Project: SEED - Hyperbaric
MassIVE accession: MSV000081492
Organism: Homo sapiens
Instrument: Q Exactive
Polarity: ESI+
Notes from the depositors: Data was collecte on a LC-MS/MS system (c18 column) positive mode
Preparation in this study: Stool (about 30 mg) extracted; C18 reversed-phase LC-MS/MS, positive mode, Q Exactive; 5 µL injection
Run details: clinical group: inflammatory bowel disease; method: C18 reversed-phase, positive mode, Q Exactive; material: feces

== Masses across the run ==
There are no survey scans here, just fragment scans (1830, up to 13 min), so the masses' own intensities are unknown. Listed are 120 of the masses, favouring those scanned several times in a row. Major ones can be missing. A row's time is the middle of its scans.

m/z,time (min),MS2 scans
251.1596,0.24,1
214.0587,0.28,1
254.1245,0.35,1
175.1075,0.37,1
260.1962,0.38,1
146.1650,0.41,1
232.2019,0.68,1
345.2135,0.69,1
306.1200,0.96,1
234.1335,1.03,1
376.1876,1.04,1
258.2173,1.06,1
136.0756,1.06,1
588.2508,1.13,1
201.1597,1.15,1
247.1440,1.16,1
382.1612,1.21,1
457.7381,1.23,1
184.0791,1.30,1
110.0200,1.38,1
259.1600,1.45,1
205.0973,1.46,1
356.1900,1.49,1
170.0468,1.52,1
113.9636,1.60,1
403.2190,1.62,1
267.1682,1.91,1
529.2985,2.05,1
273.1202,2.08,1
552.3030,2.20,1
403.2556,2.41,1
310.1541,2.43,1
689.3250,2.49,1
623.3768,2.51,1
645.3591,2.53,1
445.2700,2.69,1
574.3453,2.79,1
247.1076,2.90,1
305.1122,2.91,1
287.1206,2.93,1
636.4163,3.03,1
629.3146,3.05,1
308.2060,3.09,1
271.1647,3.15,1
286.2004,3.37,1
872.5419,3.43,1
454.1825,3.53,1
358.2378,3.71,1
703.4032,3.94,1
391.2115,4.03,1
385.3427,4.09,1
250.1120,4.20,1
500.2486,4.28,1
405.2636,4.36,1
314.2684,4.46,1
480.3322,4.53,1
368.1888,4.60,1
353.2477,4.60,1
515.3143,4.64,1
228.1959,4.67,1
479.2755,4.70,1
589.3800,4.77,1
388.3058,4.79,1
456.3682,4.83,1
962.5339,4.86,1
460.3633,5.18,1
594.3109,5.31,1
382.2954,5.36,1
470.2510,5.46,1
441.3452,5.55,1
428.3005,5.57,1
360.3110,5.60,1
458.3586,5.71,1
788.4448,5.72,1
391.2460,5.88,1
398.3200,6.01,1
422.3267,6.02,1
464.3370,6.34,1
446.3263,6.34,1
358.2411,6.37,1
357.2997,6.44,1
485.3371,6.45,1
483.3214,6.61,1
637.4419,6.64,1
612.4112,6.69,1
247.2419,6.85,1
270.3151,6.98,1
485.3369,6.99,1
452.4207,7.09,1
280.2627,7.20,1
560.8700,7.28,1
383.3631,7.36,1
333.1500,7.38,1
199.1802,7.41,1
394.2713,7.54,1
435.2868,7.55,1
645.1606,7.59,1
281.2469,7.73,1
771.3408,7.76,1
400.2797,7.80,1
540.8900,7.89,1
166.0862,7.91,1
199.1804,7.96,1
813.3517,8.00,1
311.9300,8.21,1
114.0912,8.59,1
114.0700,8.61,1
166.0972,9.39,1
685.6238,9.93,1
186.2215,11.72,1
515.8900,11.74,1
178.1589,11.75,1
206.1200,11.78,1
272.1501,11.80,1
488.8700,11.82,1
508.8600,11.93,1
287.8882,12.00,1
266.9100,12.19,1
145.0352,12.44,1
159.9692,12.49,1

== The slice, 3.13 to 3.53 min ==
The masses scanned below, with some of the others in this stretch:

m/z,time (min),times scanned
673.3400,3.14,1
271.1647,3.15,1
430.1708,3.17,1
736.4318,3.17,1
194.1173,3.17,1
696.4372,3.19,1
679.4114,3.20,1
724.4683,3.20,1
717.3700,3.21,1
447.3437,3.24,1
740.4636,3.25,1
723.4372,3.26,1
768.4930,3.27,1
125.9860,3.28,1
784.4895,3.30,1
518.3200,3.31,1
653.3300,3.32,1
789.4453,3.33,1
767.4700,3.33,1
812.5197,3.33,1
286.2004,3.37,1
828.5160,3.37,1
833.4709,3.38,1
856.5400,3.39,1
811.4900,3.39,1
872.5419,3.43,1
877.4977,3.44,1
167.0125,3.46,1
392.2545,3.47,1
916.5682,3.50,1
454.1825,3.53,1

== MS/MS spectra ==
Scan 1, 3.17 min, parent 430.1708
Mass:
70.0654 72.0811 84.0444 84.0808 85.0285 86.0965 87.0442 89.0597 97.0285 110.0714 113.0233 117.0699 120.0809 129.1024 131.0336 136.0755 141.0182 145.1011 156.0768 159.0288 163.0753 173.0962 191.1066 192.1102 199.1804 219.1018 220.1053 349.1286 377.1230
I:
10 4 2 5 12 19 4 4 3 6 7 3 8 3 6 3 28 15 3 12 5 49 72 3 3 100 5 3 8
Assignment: Ion formula C19H28NO10+; adduct and structure open. Estimated probability 1.00.
Annotated peaks: 85.0285 = C4H5O2+; 87.0442 = C4H7O2+; 89.0597 = C4H9O2+; 113.0233 = C5H5O3+; 131.0336 = C5H7O4+; 141.0182 = C6H5O4+; 145.1011 = C11H13+; 159.0288 = C6H7O5+; 163.0753 = C10H11O2+; 173.0962 = C12H13O+; 191.1066 = C12H15O2+; 219.1018 = C13H15O3+; 377.1230 = C19H21O8+ (loss of 2 H2O + NH3)

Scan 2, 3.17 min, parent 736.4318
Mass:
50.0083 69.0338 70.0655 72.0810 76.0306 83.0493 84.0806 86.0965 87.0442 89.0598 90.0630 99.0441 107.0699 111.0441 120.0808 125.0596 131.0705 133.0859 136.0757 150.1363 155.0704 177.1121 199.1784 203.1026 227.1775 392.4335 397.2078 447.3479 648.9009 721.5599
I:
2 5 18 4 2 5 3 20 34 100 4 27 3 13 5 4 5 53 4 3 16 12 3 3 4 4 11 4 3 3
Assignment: Tentative composition C32H66NO17+. This scan alone may not settle the call. Estimated probability 0.86.
Annotated peaks: 69.0338 = C4H5O+; 83.0493 = C5H7O+; 87.0442 = C4H7O2+; 89.0598 = C4H9O2+; 99.0441 = C5H7O2+; 111.0441 = C6H7O2+; 131.0705 = C6H11O3+; 133.0859 = C6H13O3+; 155.0704 = C8H11O3+; 177.1121 = C8H17O4+; 397.2078 = C17H33O10+

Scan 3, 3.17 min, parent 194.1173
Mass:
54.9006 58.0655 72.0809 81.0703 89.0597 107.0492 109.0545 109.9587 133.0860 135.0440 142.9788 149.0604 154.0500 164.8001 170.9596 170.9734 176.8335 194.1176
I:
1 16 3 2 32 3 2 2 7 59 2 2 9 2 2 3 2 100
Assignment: Ion formula C11H16NO2+; adduct and structure open. Estimated probability 0.99.
Candidates, with the chance of each: (3-carboxyphenyl)methyl-trimethylazanium, C[N+](C)(C)Cc1cccc(C(=O)O)c1 as [M]+, p=22%; (4-carboxyphenyl)methyl-trimethylazanium, C[N+](C)(C)Cc1ccc(C(=O)O)cc1 as [M]+, p=17%; 1,3-Benzodioxolylbutanamine, CCC(N)Cc1ccc2c(c1)OCO2 as [M+H]+, p=11%; C[N+](C)(C)CC(=O)c1ccc(O)cc1 as [M]+ (in silico), p=3%; none of these, p=47%
Annotated peaks: 58.0655 = C3H8N+ (loss of C8H8O2); 72.0809 = C4H10N+ (loss of C7H6O2); 107.0492 = C7H7O+ (loss of C4H9NO); 135.0440 = C8H7O2+ (loss of C3H9N); 194.1176 = precursor

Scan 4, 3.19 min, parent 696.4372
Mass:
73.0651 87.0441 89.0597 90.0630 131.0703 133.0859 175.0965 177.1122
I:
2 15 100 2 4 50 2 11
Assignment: [M+NH4]+ of C30H62O16, probably HO-PEG15-OH, OCCOCCOCCOCCOCCOCCOCCOCCOCCOCCOCCOCCOCCOCCOCCO. Estimated probability 0.89. Likely class: Organooxygen compounds.
Candidates for C30H62O16 [M+NH4]+, with the chance of each: HO-PEG15-OH, OCCOCCOCCOCCOCCOCCOCCOCCOCCOCCOCCOCCOCCOCCOCCO, p=89%; none of these, p=11%
Annotated peaks: 87.0441 = C4H7O2+; 89.0597 = C4H9O2+; 131.0703 = C6H11O3+; 133.0859 = C6H13O3+; 177.1122 = C8H17O4+

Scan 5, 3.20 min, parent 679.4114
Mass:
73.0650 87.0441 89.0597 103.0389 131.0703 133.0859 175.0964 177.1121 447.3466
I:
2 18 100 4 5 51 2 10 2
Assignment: Appears at about the same time as scan 4, and the two masses fit one molecule, C30H62O16, as [M+NH4]+ there and [M+H]+ here. [M+H]+ of C30H62O16, probably HO-PEG15-OH, OCCOCCOCCOCCOCCOCCOCCOCCOCCOCCOCCOCCOCCOCCOCCO. Estimated probability 0.86.
Candidates for C30H62O16 [M+H]+, with the chance of each: HO-PEG15-OH, OCCOCCOCCOCCOCCOCCOCCOCCOCCOCCOCCOCCOCCOCCOCCO, p=86%; none of these, p=14%
Annotated peaks: 87.0441 = C4H7O2+; 89.0597 = C4H9O2+; 131.0703 = C6H11O3+; 133.0859 = C6H13O3+; 177.1121 = C8H17O4+

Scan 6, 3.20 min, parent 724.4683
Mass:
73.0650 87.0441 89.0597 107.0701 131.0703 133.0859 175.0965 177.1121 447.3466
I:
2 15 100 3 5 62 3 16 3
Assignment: Tentative composition C32H70NO16+. Estimated probability 0.59.
Candidates for C32H66O16 [M+NH4]+, with the chance of each: OCCOCCOCCOCCOCCOCCOCCOCCCCOCCOCCOCCOCCOCCOCCOCCO (in silico), p=11%; CCOCCOCCOCCOCCOCCOCCOCCOCCOCCOCCOCCOCCOCCOCCOCCO, p=4%; none of these, p=85%
Annotated peaks: 87.0441 = C4H7O2+; 89.0597 = C4H9O2+; 131.0703 = C6H11O3+; 133.0859 = C6H13O3+; 177.1121 = C8H17O4+

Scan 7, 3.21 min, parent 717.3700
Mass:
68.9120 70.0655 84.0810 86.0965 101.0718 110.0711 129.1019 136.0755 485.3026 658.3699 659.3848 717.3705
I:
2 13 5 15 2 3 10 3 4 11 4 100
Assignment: Small ions: 136.0755 C8H10NO+, 110.0711 C5H8N3+, 86.0965 C5H12N+, 84.0810 C5H10N+, 70.0655 C4H8N+.

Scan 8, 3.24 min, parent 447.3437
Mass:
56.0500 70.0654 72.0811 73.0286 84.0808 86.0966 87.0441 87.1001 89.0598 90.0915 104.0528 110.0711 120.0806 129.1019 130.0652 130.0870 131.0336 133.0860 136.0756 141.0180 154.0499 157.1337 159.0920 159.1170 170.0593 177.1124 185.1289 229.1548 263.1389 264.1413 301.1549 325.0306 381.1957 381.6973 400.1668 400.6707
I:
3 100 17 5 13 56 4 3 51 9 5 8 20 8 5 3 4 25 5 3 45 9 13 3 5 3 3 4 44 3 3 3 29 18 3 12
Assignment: Small ions: 159.0920 C10H11N2+, 157.1337 C8H17N2O+, 154.0499 C7H8NO3+, 136.0756 C8H10NO+, 133.0860 C6H13O3+, 130.0652 C9H8N+, 120.0806 C8H10N+, 110.0711 C5H8N3+, 90.0915 C4H12NO+, 89.0598 C4H9O2+, 86.0966 C5H12N+, 84.0808 C5H10N+, 73.0286 C3H5O2+, 72.0811 C4H10N+, 70.0654 C4H8N+.

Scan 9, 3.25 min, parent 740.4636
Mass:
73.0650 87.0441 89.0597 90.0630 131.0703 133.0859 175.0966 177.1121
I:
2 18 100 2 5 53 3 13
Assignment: [M+NH4]+ of C32H66O17, probably HO-PEG16-OH, OCCOCCOCCOCCOCCOCCOCCOCCOCCOCCOCCOCCOCCOCCOCCOCCO. Estimated probability 0.84. Likely class: Organooxygen compounds.
Candidates for C32H66O17 [M+NH4]+, with the chance of each: HO-PEG16-OH, OCCOCCOCCOCCOCCOCCOCCOCCOCCOCCOCCOCCOCCOCCOCCOCCO, p=84%; none of these, p=16%
Annotated peaks: 87.0441 = C4H7O2+; 89.0597 = C4H9O2+; 131.0703 = C6H11O3+; 133.0859 = C6H13O3+; 177.1121 = C8H17O4+

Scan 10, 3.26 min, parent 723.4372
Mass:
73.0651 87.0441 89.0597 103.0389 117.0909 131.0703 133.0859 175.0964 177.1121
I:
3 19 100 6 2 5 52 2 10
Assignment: Comes out with scan 9, and together they fit one molecule, C32H66O17, as [M+NH4]+ there and [M+H]+ here. HO-PEG16-OH, OCCOCCOCCOCCOCCOCCOCCOCCOCCOCCOCCOCCOCCOCCOCCOCCO; C32H66O17, [M+H]+. No standard was run. Estimated probability 0.95. Likely class: Organooxygen compounds.
Candidates for C32H66O17 [M+H]+, with the chance of each: HO-PEG16-OH, OCCOCCOCCOCCOCCOCCOCCOCCOCCOCCOCCOCCOCCOCCOCCOCCO, p=95%; none of these, p=5%
Annotated peaks: 87.0441 = C4H7O2+; 89.0597 = C4H9O2+; 103.0389 = C4H7O3+; 131.0703 = C6H11O3+; 133.0859 = C6H13O3+; 177.1121 = C8H17O4+

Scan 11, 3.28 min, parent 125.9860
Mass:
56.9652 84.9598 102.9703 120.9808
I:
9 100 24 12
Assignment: Likely calcium adduct ion: CaC3H4NO2+. Estimated probability 0.65.

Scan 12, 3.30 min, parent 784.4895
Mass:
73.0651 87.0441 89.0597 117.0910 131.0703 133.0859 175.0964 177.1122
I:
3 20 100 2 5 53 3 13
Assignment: [M+NH4]+ of C34H70O18, probably HO-PEG17-OH, OCCOCCOCCOCCOCCOCCOCCOCCOCCOCCOCCOCCOCCOCCOCCOCCOCCO. Estimated probability 0.87.
Candidates for C34H70O18 [M+NH4]+, with the chance of each: HO-PEG17-OH, OCCOCCOCCOCCOCCOCCOCCOCCOCCOCCOCCOCCOCCOCCOCCOCCOCCO, p=87%; none of these, p=13%
Annotated peaks: 87.0441 = C4H7O2+; 89.0597 = C4H9O2+; 131.0703 = C6H11O3+; 133.0859 = C6H13O3+; 177.1122 = C8H17O4+

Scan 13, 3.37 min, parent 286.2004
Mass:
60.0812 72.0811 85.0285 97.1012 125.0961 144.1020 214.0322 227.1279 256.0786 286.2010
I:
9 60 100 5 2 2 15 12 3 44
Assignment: Level 3: CAR 8:1 | C15H27NO4 | [M+H]+.
Annotated peaks: 60.0812 = C3H10N+; 72.0811 = C4H10N+; 85.0285 = C4H5O2+; 97.1012 = C7H13+ (loss of C8H15NO4); 227.1279 = C12H19O4+ (loss of C3H9N); 286.2010 = precursor

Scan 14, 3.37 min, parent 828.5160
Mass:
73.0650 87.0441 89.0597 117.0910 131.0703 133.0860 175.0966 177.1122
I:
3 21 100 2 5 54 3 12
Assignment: [M+NH4]+ of C36H74O19, probably OCCOCCOCCOCCOCCOCCOCCOCCOCCOCCOCCOCCOCCOCCOCCOCCOCCOCCO. Estimated probability 0.70.
Candidates for C36H74O19 [M+NH4]+, with the chance of each: OCCOCCOCCOCCOCCOCCOCCOCCOCCOCCOCCOCCOCCOCCOCCOCCOCCOCCO, p=70%; none of these, p=30%
Annotated peaks: 87.0441 = C4H7O2+; 89.0597 = C4H9O2+; 131.0703 = C6H11O3+; 133.0860 = C6H13O3+; 177.1122 = C8H17O4+

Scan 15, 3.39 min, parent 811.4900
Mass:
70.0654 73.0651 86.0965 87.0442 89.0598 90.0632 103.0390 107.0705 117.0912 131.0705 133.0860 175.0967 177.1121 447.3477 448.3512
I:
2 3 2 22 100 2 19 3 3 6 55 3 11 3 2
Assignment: Comes out with scan 14, and together they fit one molecule, C36H74O19, as [M+NH4]+ there and [M+H]+ here. So this ion is probably C36H75O19+.
Candidates for C36H74O19 [M+H]+, with the chance of each: OCCOCCOCCOCCOCCOCCOCCOCCOCCOCCOCCOCCOCCOCCOCCOCCOCCOCCO, p=44%; none of these, p=56%
Annotated peaks: 87.0442 = C4H7O2+; 89.0598 = C4H9O2+; 103.0390 = C4H7O3+; 131.0705 = C6H11O3+; 133.0860 = C6H13O3+; 177.1121 = C8H17O4+

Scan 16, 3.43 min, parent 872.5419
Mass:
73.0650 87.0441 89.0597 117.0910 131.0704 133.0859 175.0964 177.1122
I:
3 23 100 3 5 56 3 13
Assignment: [M+NH4]+ of C38H78O20, probably OCCOCCOCCOCCOCCOCCOCCOCCOCCOCCOCCOCCOCCOCCOCCOCCOCCOCCOCCO. Estimated probability 0.73. Likely class: Organooxygen compounds.
Candidates for C38H78O20 [M+NH4]+, with the chance of each: OCCOCCOCCOCCOCCOCCOCCOCCOCCOCCOCCOCCOCCOCCOCCOCCOCCOCCOCCO, p=73%; none of these, p=27%
Annotated peaks: 87.0441 = C4H7O2+; 89.0597 = C4H9O2+; 131.0704 = C6H11O3+; 133.0859 = C6H13O3+; 177.1122 = C8H17O4+

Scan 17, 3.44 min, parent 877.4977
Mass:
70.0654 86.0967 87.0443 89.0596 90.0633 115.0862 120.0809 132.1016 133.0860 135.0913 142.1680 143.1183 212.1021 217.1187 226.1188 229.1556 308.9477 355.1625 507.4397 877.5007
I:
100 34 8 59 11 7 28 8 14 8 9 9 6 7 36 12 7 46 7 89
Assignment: Elutes with scan 16, and the two masses fit one molecule, C38H78O20, as [M+NH4]+ there and [M+Na]+ here. From this scan alone: Small ions: 143.1183 C7H15N2O+, 135.0913 C8H11N2+, 133.0860 C6H13O3+, 120.0809 C8H10N+, 115.0862 C5H11N2O+, 89.0596 C4H9O2+, 87.0443 C4H7O2+, 86.0967 C5H12N+, 70.0654 C4H8N+.

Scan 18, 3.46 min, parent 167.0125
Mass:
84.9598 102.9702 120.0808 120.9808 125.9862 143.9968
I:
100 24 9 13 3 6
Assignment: Reads as inorganic or metal-containing ion. Estimated probability 0.80.

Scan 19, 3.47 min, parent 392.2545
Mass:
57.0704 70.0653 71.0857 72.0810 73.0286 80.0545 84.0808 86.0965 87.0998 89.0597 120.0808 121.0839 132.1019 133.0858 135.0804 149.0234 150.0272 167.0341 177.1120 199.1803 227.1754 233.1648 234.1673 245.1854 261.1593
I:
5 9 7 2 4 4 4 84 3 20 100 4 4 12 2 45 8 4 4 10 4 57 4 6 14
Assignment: C21H34N3O4+; most likely C21H33N3O4 as [M+H]+. No structure assigned. Estimated probability 0.97.
Candidates for C21H33N3O4 [M+H]+, with the chance of each: Ile-Phe-Ile, CCC(C)C(N)C(=O)NC(Cc1ccccc1)C(=O)NC(C(=O)O)C(C)CC, p=9%; Leu-Phe-Ile, CCC(C)C(NC(=O)C(Cc1ccccc1)NC(=O)C(N)CC(C)C)C(=O)O, p=7%; Leu-Phe-Leu, CC(C)CC(N)C(=O)NC(Cc1ccccc1)C(=O)NC(CC(C)C)C(=O)O, p=5%; Ile-Phe-Leu, CCC(C)C(N)C(=O)NC(Cc1ccccc1)C(=O)NC(CC(C)C)C(=O)O, p=3%; none of these, p=76%
Annotated peaks: 57.0704 = C4H9+; 70.0653 = C4H8N+; 71.0857 = C5H11+; 86.0965 = C5H12N+; 120.0808 = C8H10N+; 132.1019 = C6H14NO2+; 149.0234 = C8H5O3+; 199.1803 = C11H23N2O+ (loss of C10H11NO3); 227.1754 = C12H23N2O2+ (loss of C9H11NO2); 233.1648 = C14H21N2O+ (loss of C7H13NO3); 245.1854 = C12H25N2O3+ (loss of C9H9NO); 261.1593 = C15H21N2O2+ (loss of C6H13NO2)

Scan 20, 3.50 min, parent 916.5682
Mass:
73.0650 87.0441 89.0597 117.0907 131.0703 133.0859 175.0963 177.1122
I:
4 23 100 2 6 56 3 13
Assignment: [M+NH4]+ of C40H82O21, probably OCCOCCOCCOCCOCCOCCOCCOCCOCCOCCOCCOCCOCCOCCOCCOCCOCCOCCOCCOCCO. Estimated probability 0.77.
Candidates for C40H82O21 [M+NH4]+, with the chance of each: OCCOCCOCCOCCOCCOCCOCCOCCOCCOCCOCCOCCOCCOCCOCCOCCOCCOCCOCCOCCO, p=77%; none of these, p=23%
Annotated peaks: 87.0441 = C4H7O2+; 89.0597 = C4H9O2+; 131.0703 = C6H11O3+; 133.0859 = C6H13O3+; 177.1122 = C8H17O4+

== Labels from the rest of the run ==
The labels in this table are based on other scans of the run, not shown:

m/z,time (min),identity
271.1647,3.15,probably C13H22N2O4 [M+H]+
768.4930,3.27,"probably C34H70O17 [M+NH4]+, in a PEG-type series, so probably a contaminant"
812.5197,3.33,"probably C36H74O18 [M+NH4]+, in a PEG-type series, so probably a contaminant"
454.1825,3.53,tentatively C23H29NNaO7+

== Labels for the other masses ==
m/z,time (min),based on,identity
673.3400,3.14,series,"likely a PEG-type polymer or detergent, in a series 44.026 Da apart in neutral mass"
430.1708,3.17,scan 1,C19H28NO10+
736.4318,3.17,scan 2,tentatively C32H66NO17+
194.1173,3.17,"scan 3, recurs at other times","C11H16NO2+ (perhaps background, or a peak's tail)"
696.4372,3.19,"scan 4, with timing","probably [M+NH4]+ of the molecule that gives 679.4114 (likely HO-PEG15-OH), usually a lab contaminant"
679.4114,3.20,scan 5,"likely HO-PEG15-OH, C30H62O16 [M+H]+, usually a lab contaminant"
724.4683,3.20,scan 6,"tentatively C32H70NO16+, in a PEG-type series, so probably a contaminant"
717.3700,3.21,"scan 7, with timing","probably [M+K]+ of the molecule that gives 679.4114 (likely HO-PEG15-OH), usually a lab contaminant"
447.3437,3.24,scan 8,not assigned
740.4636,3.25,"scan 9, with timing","probably [M+NH4]+ of the molecule that gives 723.4372 (HO-PEG16-OH), usually a lab contaminant"
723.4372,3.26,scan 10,"HO-PEG16-OH, C32H66O17 [M+H]+, usually a lab contaminant"
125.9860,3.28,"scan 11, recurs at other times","probably a calcium adduct ion (perhaps background, or a peak's tail)"
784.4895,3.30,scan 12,"likely HO-PEG17-OH, C34H70O18 [M+NH4]+, usually a lab contaminant"
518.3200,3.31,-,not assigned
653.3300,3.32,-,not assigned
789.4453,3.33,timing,"probably [M+Na]+ of the molecule that gives 784.4895 (likely HO-PEG17-OH), usually a lab contaminant"
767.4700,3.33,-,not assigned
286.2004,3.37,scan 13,"CAR 8:1, C15H27NO4 [M+H]+"
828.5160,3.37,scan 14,"likely OCCOCCOCCOCCOCCOCCOCCOCCOCCOCCOCCOCCOCCOCCOCCOCCOCCOCCO, C36H74O19 [M+NH4]+, usually a lab contaminant"
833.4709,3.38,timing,"probably [M+Na]+ of the molecule that gives 828.5160 (C36H74O19), usually a lab contaminant"
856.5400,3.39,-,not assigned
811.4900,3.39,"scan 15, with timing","probably [M+H]+ of the molecule that gives 828.5160 (C36H74O19), usually a lab contaminant"
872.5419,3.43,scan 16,"likely OCCOCCOCCOCCOCCOCCOCCOCCOCCOCCOCCOCCOCCOCCOCCOCCOCCOCCOCCO, C38H78O20 [M+NH4]+, usually a lab contaminant"
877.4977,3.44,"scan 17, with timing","probably [M+Na]+ of the molecule that gives 872.5419 (C38H78O20), usually a lab contaminant"
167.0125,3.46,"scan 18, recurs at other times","probably an inorganic or metal-containing ion (perhaps background, or a peak's tail)"
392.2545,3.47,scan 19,probably C21H33N3O4 [M+H]+
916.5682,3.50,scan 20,"likely OCCOCCOCCOCCOCCOCCOCCOCCOCCOCCOCCOCCOCCOCCOCCOCCOCCOCCOCCOCCO, C40H82O21 [M+NH4]+, usually a lab contaminant"

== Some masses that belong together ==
- At 3.20 min, 3 masses probably come from one molecule, likely HO-PEG15-OH (C30H62O16), usually a lab contaminant: 679.4114 [M+H]+, 696.4372 [M+NH4]+ and 717.3700 [M+K]+.
- At 3.26 min, 2 masses probably come from one molecule, HO-PEG16-OH (C32H66O17), usually a lab contaminant: 723.4372 [M+H]+ and 740.4636 [M+NH4]+.
- At 3.30 min, 2 masses probably come from one molecule, likely HO-PEG17-OH (C34H70O18), usually a lab contaminant: 784.4895 [M+NH4]+ and 789.4453 [M+Na]+.
- At 3.37 min, 3 masses probably come from one molecule, likely OCCOCCOCCOCCOCCOCCOCCOCCOCCOCCOCCOCCOCCOCCOCCOCCOCCOCCO (C36H74O19), usually a lab contaminant: 828.5160 [M+NH4]+, 811.4900 [M+H]+ and 833.4709 [M+Na]+.
- At 3.43 min, 2 masses probably come from one molecule, likely OCCOCCOCCOCCOCCOCCOCCOCCOCCOCCOCCOCCOCCOCCOCCOCCOCCOCCOCCO (C38H78O20), usually a lab contaminant: 872.5419 [M+NH4]+ and 877.4977 [M+Na]+.